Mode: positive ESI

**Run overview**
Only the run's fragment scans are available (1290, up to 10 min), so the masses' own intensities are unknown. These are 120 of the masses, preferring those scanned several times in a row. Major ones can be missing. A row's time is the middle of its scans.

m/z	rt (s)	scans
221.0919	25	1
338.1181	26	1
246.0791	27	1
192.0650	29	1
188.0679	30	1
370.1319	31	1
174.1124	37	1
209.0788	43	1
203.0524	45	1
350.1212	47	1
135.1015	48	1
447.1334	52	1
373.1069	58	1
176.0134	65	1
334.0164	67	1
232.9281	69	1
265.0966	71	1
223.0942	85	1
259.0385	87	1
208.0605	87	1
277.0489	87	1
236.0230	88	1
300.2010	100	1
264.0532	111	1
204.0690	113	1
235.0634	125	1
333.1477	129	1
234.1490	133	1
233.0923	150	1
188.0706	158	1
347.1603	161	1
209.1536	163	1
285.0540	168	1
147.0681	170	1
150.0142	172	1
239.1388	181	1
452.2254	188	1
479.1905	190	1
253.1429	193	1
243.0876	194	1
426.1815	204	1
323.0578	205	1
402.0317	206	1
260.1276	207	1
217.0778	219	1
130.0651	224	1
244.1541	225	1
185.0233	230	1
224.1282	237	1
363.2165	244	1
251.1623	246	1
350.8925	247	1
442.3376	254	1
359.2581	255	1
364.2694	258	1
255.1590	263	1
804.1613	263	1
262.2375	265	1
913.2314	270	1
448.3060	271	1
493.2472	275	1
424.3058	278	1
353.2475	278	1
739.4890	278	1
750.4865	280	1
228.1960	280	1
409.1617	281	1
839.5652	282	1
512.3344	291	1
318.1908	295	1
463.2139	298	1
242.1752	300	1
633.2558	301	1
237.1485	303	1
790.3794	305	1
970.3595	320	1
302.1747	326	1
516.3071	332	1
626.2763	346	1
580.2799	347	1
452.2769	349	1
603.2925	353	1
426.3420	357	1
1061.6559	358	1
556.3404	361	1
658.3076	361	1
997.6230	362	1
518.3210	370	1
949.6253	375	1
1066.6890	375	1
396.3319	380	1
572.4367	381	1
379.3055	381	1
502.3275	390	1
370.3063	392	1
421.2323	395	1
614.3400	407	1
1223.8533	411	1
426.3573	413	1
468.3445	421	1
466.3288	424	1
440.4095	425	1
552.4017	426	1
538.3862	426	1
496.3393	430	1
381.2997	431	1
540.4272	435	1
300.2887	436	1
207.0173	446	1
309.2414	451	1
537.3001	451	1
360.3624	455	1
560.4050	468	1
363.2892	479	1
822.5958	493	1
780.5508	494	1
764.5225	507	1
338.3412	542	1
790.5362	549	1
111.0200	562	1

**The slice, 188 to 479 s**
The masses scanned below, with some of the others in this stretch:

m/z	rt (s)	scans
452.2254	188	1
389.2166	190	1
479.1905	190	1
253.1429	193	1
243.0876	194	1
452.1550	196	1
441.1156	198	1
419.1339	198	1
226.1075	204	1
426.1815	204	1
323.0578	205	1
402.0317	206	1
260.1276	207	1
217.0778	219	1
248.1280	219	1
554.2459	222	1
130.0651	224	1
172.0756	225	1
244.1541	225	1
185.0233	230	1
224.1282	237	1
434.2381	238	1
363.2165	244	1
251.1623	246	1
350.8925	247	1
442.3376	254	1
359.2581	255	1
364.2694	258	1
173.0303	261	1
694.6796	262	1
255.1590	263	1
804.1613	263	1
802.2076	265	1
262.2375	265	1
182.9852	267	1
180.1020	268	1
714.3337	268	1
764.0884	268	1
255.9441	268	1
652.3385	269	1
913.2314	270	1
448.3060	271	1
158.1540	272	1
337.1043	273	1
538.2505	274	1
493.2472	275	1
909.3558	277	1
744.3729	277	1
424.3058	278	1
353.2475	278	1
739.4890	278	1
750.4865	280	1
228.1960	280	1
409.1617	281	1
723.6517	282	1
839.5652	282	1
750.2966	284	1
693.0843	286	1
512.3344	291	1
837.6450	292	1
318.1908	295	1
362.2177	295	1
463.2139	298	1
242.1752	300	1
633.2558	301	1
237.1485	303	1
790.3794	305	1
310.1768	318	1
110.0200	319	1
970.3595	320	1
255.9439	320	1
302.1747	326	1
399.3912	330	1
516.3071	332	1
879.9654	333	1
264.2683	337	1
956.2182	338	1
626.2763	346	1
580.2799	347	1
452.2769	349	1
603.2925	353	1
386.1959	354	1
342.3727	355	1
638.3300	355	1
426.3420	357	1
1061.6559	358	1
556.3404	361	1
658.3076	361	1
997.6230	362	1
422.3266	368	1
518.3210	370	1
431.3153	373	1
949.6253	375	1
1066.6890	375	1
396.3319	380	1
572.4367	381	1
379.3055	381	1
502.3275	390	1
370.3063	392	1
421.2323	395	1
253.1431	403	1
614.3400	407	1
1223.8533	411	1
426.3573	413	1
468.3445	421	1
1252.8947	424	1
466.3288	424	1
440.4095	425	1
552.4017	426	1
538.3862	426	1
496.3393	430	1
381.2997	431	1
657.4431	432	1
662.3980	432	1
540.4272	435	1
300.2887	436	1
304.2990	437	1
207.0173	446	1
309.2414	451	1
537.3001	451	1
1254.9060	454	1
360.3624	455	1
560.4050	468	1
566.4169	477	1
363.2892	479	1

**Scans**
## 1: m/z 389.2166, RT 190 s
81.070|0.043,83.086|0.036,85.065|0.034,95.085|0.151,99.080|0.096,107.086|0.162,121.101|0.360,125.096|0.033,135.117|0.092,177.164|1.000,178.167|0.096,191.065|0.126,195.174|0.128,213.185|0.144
C19H33O8+; most likely C19H32O8 as [M+H]+. No structure assigned. (p = 0.85).
Annotated peaks: 213.185 C13H25O2+; 195.174 C13H23O+; 177.164 C13H21+; 135.117 C10H15+; 121.101 C9H13+; 107.086 C8H11+; 99.080 C6H11O+; 95.085 C7H11+; 81.070 C6H9+

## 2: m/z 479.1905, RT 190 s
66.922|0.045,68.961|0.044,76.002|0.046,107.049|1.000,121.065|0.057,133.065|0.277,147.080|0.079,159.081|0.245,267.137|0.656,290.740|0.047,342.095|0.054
C24H31O10+; most likely C24H30O10 as [M+H]+. No structure assigned. (p = 0.92). Likely class: Lignan glycosides.
Annotated peaks: 267.137 C18H19O2+; 159.081 C11H11O+; 147.080 C10H11O+; 133.065 C9H9O+; 121.065 C8H9O+; 107.049 C7H7O+
Candidates for C24H30O10 [M+H]+, with the chance of each: 0.11 Enterodiol glucuronide, O=C(O)C1OC(Oc2cccc(CC(CO)C(CO)Cc3cccc(O)c3)c2)C(O)C(O)C1O; 0.89 other

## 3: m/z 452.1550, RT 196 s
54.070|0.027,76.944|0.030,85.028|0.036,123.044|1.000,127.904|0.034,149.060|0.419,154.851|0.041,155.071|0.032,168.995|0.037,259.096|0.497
C21H26NO10+; most likely C21H22O10 as [M+NH4]+. No structure assigned. (p = 0.99).
Annotated peaks: 259.096 C15H15O4+; 149.060 C9H9O2+; 123.044 C7H7O2+
Candidates for C21H22O10 [M+NH4]+, with the chance of each: 0.11 O=C(O)C1OC(Oc2ccc3c(c2)OC(c2cccc(O)c2)C(O)C3)C(O)C(O)C1O; 0.89 other

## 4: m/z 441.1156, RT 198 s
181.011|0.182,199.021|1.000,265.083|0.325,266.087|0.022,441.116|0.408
C21H22NaO9+; most likely C21H22O9 as [M+Na]+. No structure assigned. (p = 0.99).
Annotated peaks: 441.116 C21H22NaO9+ precursor; 265.083 C15H14NaO3+; 199.021 C6H8NaO6+; 181.011 C6H6NaO5+
Candidates for C21H22O9 [M+Na]+, with the chance of each: 0.12 Equol 4'-O-glucuronide, O=C(O)C1OC(Oc2ccc(C3COc4cc(O)ccc4C3)cc2)C(O)C(O)C1O; 0.10 Equol 7-O-glucuronide, O=C(O)C1OC(Oc2ccc3c(c2)OCC(c2ccc(O)cc2)C3)C(O)C(O)C1O; 0.78 other

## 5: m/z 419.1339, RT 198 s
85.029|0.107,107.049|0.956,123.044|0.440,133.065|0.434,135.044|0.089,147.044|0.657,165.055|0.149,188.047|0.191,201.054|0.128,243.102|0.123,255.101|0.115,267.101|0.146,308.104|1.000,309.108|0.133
Elutes with scan 4, and the two masses fit one molecule, C21H22O9, as [M+Na]+ there and [M+H]+ here. So this ion is probably C21H23O9+.
Annotated peaks: 308.104 C19H16O4+•; 267.101 C17H15O3+; 255.101 C16H15O3+; 243.102 C15H15O3+; 201.054 C12H9O3+; 188.047 C11H8O3+•; 165.055 C9H9O3+; 147.044 C9H7O2+; 135.044 C8H7O2+; 133.065 C9H9O+; 123.044 C7H7O2+; 107.049 C7H7O+; 85.029 C4H5O2+
Candidates for C21H22O9 [M+H]+, with the chance of each: 0.48 Equol 7-O-glucuronide, O=C(O)C1OC(Oc2ccc3c(c2)OCC(c2ccc(O)cc2)C3)C(O)C(O)C1O; 0.11 Equol 4'-O-glucuronide, O=C(O)C1OC(Oc2ccc(C3COc4cc(O)ccc4C3)cc2)C(O)C(O)C1O; 0.41 other

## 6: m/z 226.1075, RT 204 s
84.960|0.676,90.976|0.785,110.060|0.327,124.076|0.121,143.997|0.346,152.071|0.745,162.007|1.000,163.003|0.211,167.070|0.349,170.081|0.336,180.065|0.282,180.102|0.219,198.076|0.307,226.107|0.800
Best ion formula, uncertain: C11H16NO4+. This scan alone may not settle the call.

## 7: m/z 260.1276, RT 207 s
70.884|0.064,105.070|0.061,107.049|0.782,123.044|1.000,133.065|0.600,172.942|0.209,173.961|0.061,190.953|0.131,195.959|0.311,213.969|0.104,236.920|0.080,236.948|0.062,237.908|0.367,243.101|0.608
Composition C15H18NO3+; not identified further. (p = 1.00).
Annotated peaks: 243.101 C15H15O3+ loss of NH3; 133.065 C9H9O+; 123.044 C7H7O2+; 107.049 C7H7O+; 105.070 C8H9+

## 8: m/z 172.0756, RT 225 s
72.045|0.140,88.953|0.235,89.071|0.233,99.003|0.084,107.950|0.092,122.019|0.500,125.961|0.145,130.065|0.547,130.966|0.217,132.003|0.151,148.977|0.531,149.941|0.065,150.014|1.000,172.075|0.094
Composition C11H10NO+; not identified further. Some main peaks are unassigned, so the spectrum may be mixed.

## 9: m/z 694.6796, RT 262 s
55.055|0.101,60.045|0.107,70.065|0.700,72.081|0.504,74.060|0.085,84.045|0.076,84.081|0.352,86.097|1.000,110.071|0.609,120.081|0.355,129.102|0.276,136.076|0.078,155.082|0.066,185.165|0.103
Ranked ion formulas (unconfirmed): C43H88N3O3+ 0.15. Fragments with one fitting formula: 155.082 C7H11N2O2+, 136.076 C8H10NO+, 129.102 C6H13N2O+, 120.081 C8H10N+, 110.071 C5H8N3+, 86.097 C5H12N+, 84.081 C5H10N+, 84.045 C4H6NO+, 74.060 C3H8NO+, 72.081 C4H10N+, 70.065 C4H8N+, 60.045 C2H6NO+, 55.055 C4H7+.

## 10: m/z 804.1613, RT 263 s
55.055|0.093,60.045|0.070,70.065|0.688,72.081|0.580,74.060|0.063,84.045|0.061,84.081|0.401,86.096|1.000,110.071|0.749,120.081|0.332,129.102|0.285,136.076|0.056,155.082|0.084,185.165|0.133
Fragments with one fitting formula: 155.082 C7H11N2O2+, 136.076 C8H10NO+, 129.102 C6H13N2O+, 120.081 C8H10N+, 110.071 C5H8N3+, 86.096 C5H12N+, 84.081 C5H10N+, 84.045 C4H6NO+, 74.060 C3H8NO+, 72.081 C4H10N+, 70.065 C4H8N+, 60.045 C2H6NO+, 55.055 C4H7+.

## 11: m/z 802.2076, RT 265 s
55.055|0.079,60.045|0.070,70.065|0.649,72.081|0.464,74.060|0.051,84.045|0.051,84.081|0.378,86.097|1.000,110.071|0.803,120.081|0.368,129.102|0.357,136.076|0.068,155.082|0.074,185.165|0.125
Fragments with one fitting formula: 136.076 C8H10NO+, 129.102 C6H13N2O+, 120.081 C8H10N+, 110.071 C5H8N3+, 86.097 C5H12N+, 84.081 C5H10N+, 84.045 C4H6NO+, 74.060 C3H8NO+, 72.081 C4H10N+, 70.065 C4H8N+, 60.045 C2H6NO+, 55.055 C4H7+.

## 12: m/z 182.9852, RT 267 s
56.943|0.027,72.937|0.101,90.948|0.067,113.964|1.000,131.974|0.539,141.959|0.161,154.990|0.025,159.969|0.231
Likely inorganic or metal-containing ion. (p = 0.80)

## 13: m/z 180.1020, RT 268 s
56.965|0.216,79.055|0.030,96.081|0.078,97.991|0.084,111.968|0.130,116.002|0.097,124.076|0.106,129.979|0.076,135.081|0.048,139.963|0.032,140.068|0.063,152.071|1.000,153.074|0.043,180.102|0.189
Composition C10H14NO2+; not identified further. This scan alone may not settle the call. (p = 0.90).
Annotated peaks: 180.102 C10H14NO2+ precursor; 152.071 C8H10NO2+ loss of C2H4; 135.081 C9H11O+ loss of CH3NO; 124.076 C7H10NO+ loss of C3H4O; 96.081 C6H10N+ loss of C4H4O2

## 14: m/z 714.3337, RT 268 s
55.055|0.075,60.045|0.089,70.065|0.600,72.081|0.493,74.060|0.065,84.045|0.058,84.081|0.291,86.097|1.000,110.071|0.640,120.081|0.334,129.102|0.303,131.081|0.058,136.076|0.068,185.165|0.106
Fragments with one fitting formula: 136.076 C8H10NO+, 131.081 C5H11N2O2+, 129.102 C6H13N2O+, 120.081 C8H10N+, 110.071 C5H8N3+, 86.097 C5H12N+, 84.081 C5H10N+, 84.045 C4H6NO+, 74.060 C3H8NO+, 72.081 C4H10N+, 70.065 C4H8N+, 60.045 C2H6NO+, 55.055 C4H7+.

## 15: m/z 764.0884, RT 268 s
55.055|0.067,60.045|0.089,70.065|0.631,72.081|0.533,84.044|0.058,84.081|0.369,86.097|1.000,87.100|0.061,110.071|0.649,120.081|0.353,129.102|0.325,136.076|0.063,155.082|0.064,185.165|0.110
Fragments with one fitting formula: 155.082 C7H11N2O2+, 136.076 C8H10NO+, 129.102 C6H13N2O+, 120.081 C8H10N+, 110.071 C5H8N3+, 86.097 C5H12N+, 84.081 C5H10N+, 84.044 C4H6NO+, 72.081 C4H10N+, 70.065 C4H8N+, 60.045 C2H6NO+, 55.055 C4H7+.

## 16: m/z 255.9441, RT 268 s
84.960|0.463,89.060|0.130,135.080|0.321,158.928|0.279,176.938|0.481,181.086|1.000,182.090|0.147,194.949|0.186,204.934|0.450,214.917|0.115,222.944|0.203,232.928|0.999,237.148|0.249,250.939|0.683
Likely inorganic or metal-containing ion. This scan alone may not settle the call. (p = 0.78)

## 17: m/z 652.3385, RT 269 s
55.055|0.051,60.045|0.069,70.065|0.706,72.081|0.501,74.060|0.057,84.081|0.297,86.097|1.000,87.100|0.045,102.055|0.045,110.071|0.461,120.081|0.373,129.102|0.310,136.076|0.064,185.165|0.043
Best ion formula, uncertain: C42H47NNaO4+. Another ion of the same compound would help confirm this. (p = 0.59).
Annotated peaks: 136.076 C8H10NO+; 120.081 C8H10N+; 102.055 C4H8NO2+; 86.097 C5H12N+; 84.081 C5H10N+; 74.060 C3H8NO+; 72.081 C4H10N+; 70.065 C4H8N+; 60.045 C2H6NO+; 55.055 C4H7+

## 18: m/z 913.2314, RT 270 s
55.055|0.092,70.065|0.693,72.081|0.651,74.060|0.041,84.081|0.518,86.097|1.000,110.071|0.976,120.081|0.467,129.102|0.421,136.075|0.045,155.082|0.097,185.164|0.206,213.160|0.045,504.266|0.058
Fragments with one fitting formula: 155.082 C7H11N2O2+, 129.102 C6H13N2O+, 120.081 C8H10N+, 110.071 C5H8N3+, 86.097 C5H12N+, 84.081 C5H10N+, 72.081 C4H10N+, 70.065 C4H8N+, 55.055 C4H7+.

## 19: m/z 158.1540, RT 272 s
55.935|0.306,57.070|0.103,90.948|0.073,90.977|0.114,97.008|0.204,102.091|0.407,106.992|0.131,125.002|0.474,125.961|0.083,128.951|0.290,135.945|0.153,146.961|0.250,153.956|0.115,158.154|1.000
C9H20NO+; most likely C9H19NO as [M+H]+. No structure assigned. Some main peaks are unassigned, so the spectrum may be mixed.

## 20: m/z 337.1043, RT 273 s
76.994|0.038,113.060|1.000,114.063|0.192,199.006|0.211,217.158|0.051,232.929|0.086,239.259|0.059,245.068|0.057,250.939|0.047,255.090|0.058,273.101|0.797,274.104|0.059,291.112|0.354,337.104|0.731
Best ion formula, uncertain: C18H18NaO5+.

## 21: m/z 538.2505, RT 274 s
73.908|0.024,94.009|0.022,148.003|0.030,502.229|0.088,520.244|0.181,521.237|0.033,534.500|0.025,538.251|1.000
Best ion formula, uncertain: C30H34F2N3O4+. This scan alone may not settle the call.

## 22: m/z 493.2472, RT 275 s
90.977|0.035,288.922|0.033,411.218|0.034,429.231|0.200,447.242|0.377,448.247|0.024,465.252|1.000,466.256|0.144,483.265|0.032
Ranked ion formulas (unconfirmed): C32H33N2O3+ 0.54; C23H41O9S+ 0.09. If right, neutral C32H32N2O3, [M+H]+. If C32H33N2O3+: fragment formulas: 465.252 C31H33N2O2+, 447.242 C31H31N2O+. Losses from the precursor: CO to 465.252, CH2O2 to 447.242, CH2O2 + H2O to 429.231.

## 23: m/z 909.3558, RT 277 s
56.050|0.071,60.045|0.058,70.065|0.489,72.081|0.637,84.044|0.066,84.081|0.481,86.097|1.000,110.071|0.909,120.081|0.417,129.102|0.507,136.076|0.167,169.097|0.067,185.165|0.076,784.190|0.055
Fragments with one fitting formula: 169.097 C8H13N2O2+, 136.076 C8H10NO+, 129.102 C6H13N2O+, 120.081 C8H10N+, 110.071 C5H8N3+, 86.097 C5H12N+, 84.081 C5H10N+, 84.044 C4H6NO+, 72.081 C4H10N+, 70.065 C4H8N+, 60.045 C2H6NO+, 56.050 C3H6N+.

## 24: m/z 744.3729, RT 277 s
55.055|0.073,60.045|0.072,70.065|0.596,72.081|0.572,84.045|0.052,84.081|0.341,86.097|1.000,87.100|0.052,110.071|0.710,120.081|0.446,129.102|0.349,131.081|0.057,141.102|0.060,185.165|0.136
Fragments with one fitting formula: 141.102 C7H13N2O+, 131.081 C5H11N2O2+, 129.102 C6H13N2O+, 120.081 C8H10N+, 110.071 C5H8N3+, 86.097 C5H12N+, 84.081 C5H10N+, 84.045 C4H6NO+, 72.081 C4H10N+, 70.065 C4H8N+, 60.045 C2H6NO+, 55.055 C4H7+.

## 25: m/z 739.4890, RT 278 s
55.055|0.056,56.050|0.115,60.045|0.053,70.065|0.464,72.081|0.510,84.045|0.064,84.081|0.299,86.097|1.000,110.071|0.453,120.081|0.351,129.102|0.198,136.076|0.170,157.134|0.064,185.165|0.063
Fragments with one fitting formula: 157.134 C8H17N2O+, 136.076 C8H10NO+, 129.102 C6H13N2O+, 120.081 C8H10N+, 110.071 C5H8N3+, 86.097 C5H12N+, 84.081 C5H10N+, 84.045 C4H6NO+, 72.081 C4H10N+, 70.065 C4H8N+, 60.045 C2H6NO+, 56.050 C3H6N+, 55.055 C4H7+.

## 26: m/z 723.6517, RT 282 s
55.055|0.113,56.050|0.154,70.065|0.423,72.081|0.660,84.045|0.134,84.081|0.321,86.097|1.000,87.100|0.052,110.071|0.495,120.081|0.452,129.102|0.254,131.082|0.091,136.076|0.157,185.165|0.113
Fragments with one fitting formula: 136.076 C8H10NO+, 131.082 C5H11N2O2+, 129.102 C6H13N2O+, 120.081 C8H10N+, 110.071 C5H8N3+, 86.097 C5H12N+, 84.081 C5H10N+, 84.045 C4H6NO+, 72.081 C4H10N+, 70.065 C4H8N+, 56.050 C3H6N+, 55.055 C4H7+.

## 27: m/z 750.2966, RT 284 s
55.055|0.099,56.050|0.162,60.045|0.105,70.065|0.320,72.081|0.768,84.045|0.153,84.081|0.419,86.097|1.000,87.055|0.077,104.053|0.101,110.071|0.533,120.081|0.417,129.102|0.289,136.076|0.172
Fragments with one fitting formula: 136.076 C8H10NO+, 129.102 C6H13N2O+, 120.081 C8H10N+, 110.071 C5H8N3+, 87.055 C3H7N2O+, 86.097 C5H12N+, 84.081 C5H10N+, 84.045 C4H6NO+, 72.081 C4H10N+, 70.065 C4H8N+, 60.045 C2H6NO+, 56.050 C3H6N+, 55.055 C4H7+.

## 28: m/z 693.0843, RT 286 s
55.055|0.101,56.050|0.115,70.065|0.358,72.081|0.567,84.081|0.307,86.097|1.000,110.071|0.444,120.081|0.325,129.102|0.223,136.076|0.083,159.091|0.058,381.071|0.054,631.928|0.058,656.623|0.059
Fragments with one fitting formula: 159.091 C10H11N2+, 136.076 C8H10NO+, 129.102 C6H13N2O+, 120.081 C8H10N+, 110.071 C5H8N3+, 86.097 C5H12N+, 84.081 C5H10N+, 72.081 C4H10N+, 70.065 C4H8N+, 56.050 C3H6N+, 55.055 C4H7+.

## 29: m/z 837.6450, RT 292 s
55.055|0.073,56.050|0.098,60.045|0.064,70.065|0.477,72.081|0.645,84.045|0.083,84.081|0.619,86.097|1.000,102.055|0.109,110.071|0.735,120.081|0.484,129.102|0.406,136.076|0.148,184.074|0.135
Fragments with one fitting formula: 136.076 C8H10NO+, 129.102 C6H13N2O+, 120.081 C8H10N+, 110.071 C5H8N3+, 102.055 C4H8NO2+, 86.097 C5H12N+, 84.081 C5H10N+, 84.045 C4H6NO+, 72.081 C4H10N+, 70.065 C4H8N+, 60.045 C2H6NO+, 56.050 C3H6N+, 55.055 C4H7+.

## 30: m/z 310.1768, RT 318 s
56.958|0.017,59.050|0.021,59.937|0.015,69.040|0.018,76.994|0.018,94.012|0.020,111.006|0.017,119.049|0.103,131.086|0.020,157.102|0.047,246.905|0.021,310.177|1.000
Best ion formula, uncertain: C15H24N3O4+. This scan alone may not settle the call. (p = 0.70).
Annotated peaks: 310.177 C15H24N3O4+ precursor; 157.102 C12H13+; 131.086 C10H11+; 119.049 C8H7O+; 111.006 C3HN3O2+•; 59.050 C3H7O+

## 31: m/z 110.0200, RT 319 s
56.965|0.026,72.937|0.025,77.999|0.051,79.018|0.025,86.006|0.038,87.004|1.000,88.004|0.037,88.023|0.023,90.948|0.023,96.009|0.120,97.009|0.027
Likely inorganic or metal-containing ion. This scan alone may not settle the call. (p = 0.90)

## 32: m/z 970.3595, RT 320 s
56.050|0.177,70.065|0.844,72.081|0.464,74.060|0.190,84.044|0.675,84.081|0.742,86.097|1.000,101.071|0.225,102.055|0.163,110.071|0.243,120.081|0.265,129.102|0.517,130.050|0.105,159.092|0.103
Fragments with one fitting formula: 159.092 C10H11N2+, 130.050 C5H8NO3+, 129.102 C6H13N2O+, 120.081 C8H10N+, 110.071 C5H8N3+, 102.055 C4H8NO2+, 101.071 C4H9N2O+, 86.097 C5H12N+, 84.081 C5H10N+, 84.044 C4H6NO+, 74.060 C3H8NO+, 72.081 C4H10N+, 70.065 C4H8N+, 56.050 C3H6N+.

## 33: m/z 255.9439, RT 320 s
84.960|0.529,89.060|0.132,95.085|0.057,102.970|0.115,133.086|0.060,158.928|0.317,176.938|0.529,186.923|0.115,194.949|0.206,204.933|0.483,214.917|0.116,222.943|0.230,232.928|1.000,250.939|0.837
Likely inorganic or metal-containing ion. (p = 0.80)

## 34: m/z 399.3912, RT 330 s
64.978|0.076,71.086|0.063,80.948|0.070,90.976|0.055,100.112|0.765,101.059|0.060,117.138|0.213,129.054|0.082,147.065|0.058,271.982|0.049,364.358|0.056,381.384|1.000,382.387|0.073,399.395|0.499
Best ion formula, uncertain: C24H51N2O2+. (p = 0.79).
Annotated peaks: 399.395 C24H51N2O2+ precursor; 381.384 C24H49N2O+ loss of H2O; 364.358 C24H46NO+ loss of H2O + NH3; 117.138 C6H17N2+; 101.059 C5H9O2+; 100.112 C6H14N+; 71.086 C5H11+

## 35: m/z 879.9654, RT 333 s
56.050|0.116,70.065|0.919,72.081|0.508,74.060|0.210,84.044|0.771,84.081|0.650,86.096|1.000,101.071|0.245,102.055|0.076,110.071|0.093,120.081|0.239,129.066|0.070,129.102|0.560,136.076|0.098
Fragments with one fitting formula: 136.076 C8H10NO+, 129.102 C6H13N2O+, 129.066 C5H9N2O2+, 120.081 C8H10N+, 110.071 C5H8N3+, 102.055 C4H8NO2+, 101.071 C4H9N2O+, 86.096 C5H12N+, 84.081 C5H10N+, 84.044 C4H6NO+, 74.060 C3H8NO+, 72.081 C4H10N+, 70.065 C4H8N+, 56.050 C3H6N+.

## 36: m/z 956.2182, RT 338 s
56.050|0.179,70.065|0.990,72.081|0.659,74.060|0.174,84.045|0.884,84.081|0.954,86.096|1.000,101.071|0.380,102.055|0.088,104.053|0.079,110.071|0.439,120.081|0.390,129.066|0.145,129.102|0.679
Fragments with one fitting formula: 129.102 C6H13N2O+, 129.066 C5H9N2O2+, 120.081 C8H10N+, 110.071 C5H8N3+, 102.055 C4H8NO2+, 101.071 C4H9N2O+, 86.096 C5H12N+, 84.081 C5H10N+, 84.045 C4H6NO+, 74.060 C3H8NO+, 72.081 C4H10N+, 70.065 C4H8N+, 56.050 C3H6N+.

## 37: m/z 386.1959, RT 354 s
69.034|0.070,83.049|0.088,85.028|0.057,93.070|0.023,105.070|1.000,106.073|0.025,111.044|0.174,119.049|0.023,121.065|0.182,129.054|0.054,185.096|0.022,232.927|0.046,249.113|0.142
C22H28NO5+; most likely C22H24O5 as [M+NH4]+. No structure assigned. (p = 0.75).
Annotated peaks: 249.113 C14H17O4+; 129.054 C6H9O3+; 121.065 C8H9O+; 111.044 C6H7O2+; 105.070 C8H9+; 85.028 C4H5O2+; 83.049 C5H7O+; 69.034 C4H5O+
Candidates for C22H24O5 [M+NH4]+, with the chance of each: 0.12 Cc1ccc(C2OCC3OC4COC(c5ccc(C)cc5)OC4C3O2)cc1 (in silico); 0.88 other

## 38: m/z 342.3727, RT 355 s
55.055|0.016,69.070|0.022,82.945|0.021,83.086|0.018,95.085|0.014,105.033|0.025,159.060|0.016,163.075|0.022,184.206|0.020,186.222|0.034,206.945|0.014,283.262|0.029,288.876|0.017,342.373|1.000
Best ion formula, uncertain: C22H48NO+.

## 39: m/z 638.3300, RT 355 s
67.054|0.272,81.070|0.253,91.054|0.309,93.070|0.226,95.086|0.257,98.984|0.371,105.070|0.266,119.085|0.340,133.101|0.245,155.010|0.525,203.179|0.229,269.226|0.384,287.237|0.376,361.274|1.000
A weak lead: LPI 20:4, C29H49O12P, [M+NH4]+. (p = 0.57).
Annotated peaks: 361.274 C23H37O3+; 287.237 C20H31O+; 269.226 C20H29+; 203.179 C15H23+; 155.010 C3H8O5P+; 133.101 C10H13+; 119.085 C9H11+; 105.070 C8H9+; 98.984 H4O4P+; 95.086 C7H11+; 93.070 C7H9+; 91.054 C7H7+; 81.070 C6H9+; 67.054 C5H7+

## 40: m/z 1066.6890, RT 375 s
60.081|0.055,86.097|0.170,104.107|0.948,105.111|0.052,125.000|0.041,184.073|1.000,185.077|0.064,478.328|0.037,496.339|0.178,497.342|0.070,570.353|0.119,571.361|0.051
Best ion formula, uncertain: C52H104N2NaO14P2+. The selected precursor is its M+1 isotope peak. (p = 0.83)

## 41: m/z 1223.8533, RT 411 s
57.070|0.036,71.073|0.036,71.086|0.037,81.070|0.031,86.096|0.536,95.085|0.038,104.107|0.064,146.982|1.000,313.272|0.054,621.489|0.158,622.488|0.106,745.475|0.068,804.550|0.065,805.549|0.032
Fragments with one fitting formula: 104.107 C5H14NO+, 86.096 C5H12N+.

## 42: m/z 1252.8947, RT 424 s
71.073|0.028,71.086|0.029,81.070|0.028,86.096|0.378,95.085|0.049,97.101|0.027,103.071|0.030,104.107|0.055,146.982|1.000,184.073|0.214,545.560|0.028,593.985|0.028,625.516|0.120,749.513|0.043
Fragments with one fitting formula: 104.107 C5H14NO+, 86.096 C5H12N+.

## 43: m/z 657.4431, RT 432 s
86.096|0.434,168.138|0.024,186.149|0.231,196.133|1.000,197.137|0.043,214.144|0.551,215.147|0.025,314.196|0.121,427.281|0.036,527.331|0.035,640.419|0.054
Enniatin B, C33H57N3O9, [M+NH4]+, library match (level 2). SMILES CC(C)C1OC(=O)C(C(C)C)N(C)C(=O)C(C(C)C)OC(=O)C(C(C)C)N(C)C(=O)C(C(C)C)OC(=O)C(C(C)C)N(C)C1=O.
Annotated peaks: 527.331 C27H47N2O8+; 427.281 C22H39N2O6+; 314.196 C16H28NO5+; 214.144 C11H20NO3+; 196.133 C11H18NO2+; 186.149 C10H20NO2+; 168.138 C10H18NO+; 86.096 C5H12N+

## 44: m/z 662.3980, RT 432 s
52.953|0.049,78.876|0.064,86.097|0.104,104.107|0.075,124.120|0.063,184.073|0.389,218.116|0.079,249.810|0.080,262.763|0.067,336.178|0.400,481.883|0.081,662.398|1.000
Appears at about the same time as scan 43, and the two masses fit one molecule, C33H57N3O9, as [M+NH4]+ there and [M+Na]+ here. Without that clue: Ranked ion formulas (unconfirmed): C33H57N3NaO9+ 0.30. Fragments with one fitting formula: 104.107 C5H14NO+, 86.097 C5H12N+.

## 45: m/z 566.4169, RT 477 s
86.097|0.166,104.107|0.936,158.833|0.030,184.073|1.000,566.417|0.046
Probably LPC 21:0, C29H60NO7P, as [M+H]+. (p = 0.86).
Annotated peaks: 566.417 C29H61NO7P+ precursor; 184.073 C5H15NO4P+; 104.107 C5H14NO+; 86.097 C5H12N+

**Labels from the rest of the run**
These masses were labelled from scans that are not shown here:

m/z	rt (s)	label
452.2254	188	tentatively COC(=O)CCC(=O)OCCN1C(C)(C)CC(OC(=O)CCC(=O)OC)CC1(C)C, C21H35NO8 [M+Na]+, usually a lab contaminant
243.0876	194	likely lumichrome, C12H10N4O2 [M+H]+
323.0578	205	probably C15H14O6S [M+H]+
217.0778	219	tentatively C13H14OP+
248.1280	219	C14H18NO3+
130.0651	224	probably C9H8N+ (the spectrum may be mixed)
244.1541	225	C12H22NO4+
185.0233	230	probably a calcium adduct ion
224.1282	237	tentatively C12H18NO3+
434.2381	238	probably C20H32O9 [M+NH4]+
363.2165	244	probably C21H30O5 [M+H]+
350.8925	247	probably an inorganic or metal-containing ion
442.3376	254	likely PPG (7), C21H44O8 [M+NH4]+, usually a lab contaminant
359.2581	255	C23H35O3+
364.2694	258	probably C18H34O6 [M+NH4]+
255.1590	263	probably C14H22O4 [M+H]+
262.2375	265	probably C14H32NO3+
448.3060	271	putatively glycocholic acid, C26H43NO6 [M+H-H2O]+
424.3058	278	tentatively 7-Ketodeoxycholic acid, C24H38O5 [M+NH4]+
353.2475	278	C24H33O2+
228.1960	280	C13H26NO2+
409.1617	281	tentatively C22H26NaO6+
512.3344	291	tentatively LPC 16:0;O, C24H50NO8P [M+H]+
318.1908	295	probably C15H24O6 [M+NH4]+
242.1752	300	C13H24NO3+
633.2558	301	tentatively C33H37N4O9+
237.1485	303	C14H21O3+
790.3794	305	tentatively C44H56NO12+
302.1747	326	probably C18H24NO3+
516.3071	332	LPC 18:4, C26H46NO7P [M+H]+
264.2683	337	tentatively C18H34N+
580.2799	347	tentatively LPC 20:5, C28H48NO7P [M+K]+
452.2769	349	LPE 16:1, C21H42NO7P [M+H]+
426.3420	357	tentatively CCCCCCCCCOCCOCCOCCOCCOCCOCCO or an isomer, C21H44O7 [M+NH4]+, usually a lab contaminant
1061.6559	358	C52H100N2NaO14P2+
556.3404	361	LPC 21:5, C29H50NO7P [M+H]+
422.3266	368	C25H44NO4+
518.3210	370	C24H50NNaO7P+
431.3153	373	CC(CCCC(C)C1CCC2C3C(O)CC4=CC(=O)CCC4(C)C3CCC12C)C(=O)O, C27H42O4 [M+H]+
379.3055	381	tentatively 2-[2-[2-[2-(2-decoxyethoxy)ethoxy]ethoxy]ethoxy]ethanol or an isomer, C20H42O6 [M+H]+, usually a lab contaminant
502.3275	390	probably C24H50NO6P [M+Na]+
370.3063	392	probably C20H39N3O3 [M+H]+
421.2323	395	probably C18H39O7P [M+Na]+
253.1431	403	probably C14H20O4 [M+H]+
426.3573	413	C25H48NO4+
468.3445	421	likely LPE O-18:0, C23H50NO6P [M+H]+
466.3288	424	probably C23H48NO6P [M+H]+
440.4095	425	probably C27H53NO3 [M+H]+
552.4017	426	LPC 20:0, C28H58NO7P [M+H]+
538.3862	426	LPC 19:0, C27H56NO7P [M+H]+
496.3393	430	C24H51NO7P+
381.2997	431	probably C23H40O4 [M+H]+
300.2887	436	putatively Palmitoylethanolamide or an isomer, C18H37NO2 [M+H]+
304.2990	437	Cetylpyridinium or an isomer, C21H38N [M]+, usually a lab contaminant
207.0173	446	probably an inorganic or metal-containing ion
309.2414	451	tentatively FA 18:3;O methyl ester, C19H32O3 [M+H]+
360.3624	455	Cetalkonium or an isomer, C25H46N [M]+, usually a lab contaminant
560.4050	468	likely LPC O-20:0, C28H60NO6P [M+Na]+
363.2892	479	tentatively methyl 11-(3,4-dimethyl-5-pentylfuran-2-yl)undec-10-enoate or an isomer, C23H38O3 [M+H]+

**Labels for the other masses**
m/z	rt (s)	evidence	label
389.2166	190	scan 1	probably C19H32O8 [M+H]+
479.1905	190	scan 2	probably C24H30O10 [M+H]+
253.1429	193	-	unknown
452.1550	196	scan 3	probably C21H22O10 [M+NH4]+
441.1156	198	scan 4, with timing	probably [M+Na]+ of the molecule that gives 419.1339 (C21H22O9)
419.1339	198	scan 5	probably C21H22O9 [M+H]+
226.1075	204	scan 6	tentatively C11H16NO4+
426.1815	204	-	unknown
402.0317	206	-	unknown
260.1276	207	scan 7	C15H18NO3+
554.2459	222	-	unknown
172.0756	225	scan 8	probably C11H10NO+ (the spectrum may be mixed)
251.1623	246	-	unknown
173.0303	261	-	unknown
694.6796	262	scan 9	unknown
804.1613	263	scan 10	unknown
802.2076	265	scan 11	unknown
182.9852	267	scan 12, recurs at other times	probably an inorganic or metal-containing ion (perhaps background, or a peak's tail)
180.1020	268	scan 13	probably C10H14NO2+
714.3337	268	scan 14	unknown
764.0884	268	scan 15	unknown
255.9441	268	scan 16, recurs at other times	probably an inorganic or metal-containing ion (perhaps background, or a peak's tail)
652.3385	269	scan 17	tentatively C42H47NNaO4+
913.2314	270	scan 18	unknown
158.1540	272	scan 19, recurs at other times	probably C9H19NO [M+H]+ (the spectrum may be mixed) (perhaps background, or a peak's tail)
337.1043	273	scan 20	tentatively C18H18NaO5+
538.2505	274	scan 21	tentatively C30H34F2N3O4+
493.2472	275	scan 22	unknown
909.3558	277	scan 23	unknown
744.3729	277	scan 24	unknown
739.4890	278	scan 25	unknown
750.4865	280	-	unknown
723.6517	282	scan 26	unknown
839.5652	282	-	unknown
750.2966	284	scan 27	unknown
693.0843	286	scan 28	unknown
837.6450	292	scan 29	unknown
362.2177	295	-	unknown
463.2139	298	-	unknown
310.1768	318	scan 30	tentatively C15H24N3O4+
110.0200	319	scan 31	probably an inorganic or metal-containing ion
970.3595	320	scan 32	unknown
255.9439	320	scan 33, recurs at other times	probably an inorganic or metal-containing ion (perhaps background, or a peak's tail)
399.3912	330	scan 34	tentatively C24H51N2O2+
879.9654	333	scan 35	unknown
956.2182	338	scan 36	unknown
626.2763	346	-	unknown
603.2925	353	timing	probably [M+H-H2O]+ of the molecule that gives 638.3300 (tentatively LPI 20:4)
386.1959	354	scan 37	probably C22H24O5 [M+NH4]+
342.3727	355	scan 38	tentatively C22H48NO+
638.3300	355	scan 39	tentatively LPI 20:4, C29H49O12P [M+NH4]+
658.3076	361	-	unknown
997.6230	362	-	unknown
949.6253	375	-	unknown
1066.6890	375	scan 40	perhaps an isotope peak of C52H104N2NaO14P2+
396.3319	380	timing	probably [M+NH4]+ of the molecule that gives 379.3055 (C20H42O6), usually a lab contaminant
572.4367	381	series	probably an ethoxylated polymer, in a series 44.026 Da apart in neutral mass
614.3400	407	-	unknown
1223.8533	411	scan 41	unknown
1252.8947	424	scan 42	unknown
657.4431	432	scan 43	putatively Enniatin B, C33H57N3O9 [M+NH4]+
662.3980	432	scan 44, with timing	probably [M+Na]+ of the molecule that gives 657.4431 (putatively Enniatin B)
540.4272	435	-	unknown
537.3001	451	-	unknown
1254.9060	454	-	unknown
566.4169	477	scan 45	likely LPC 21:0, C29H60NO7P [M+H]+

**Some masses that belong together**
- At 198 s, 2 masses probably come from one molecule, C21H22O9: 419.1339 [M+H]+ and 441.1156 [M+Na]+.
- At 355 s, 2 masses probably come from one molecule, tentatively LPI 20:4 (C29H49O12P): 638.3300 [M+NH4]+ and 603.2925 [M+H-H2O]+.
- At 381 s, 2 masses probably come from one molecule, tentatively 2-[2-[2-[2-(2-decoxyethoxy)ethoxy]ethoxy]ethoxy]ethanol or an isomer (C20H42O6), usually a lab contaminant: 379.3055 [M+H]+ and 396.3319 [M+NH4]+.
- At 432 s, 2 masses probably come from one molecule, putatively Enniatin B (C33H57N3O9): 657.4431 [M+NH4]+ and 662.3980 [M+Na]+.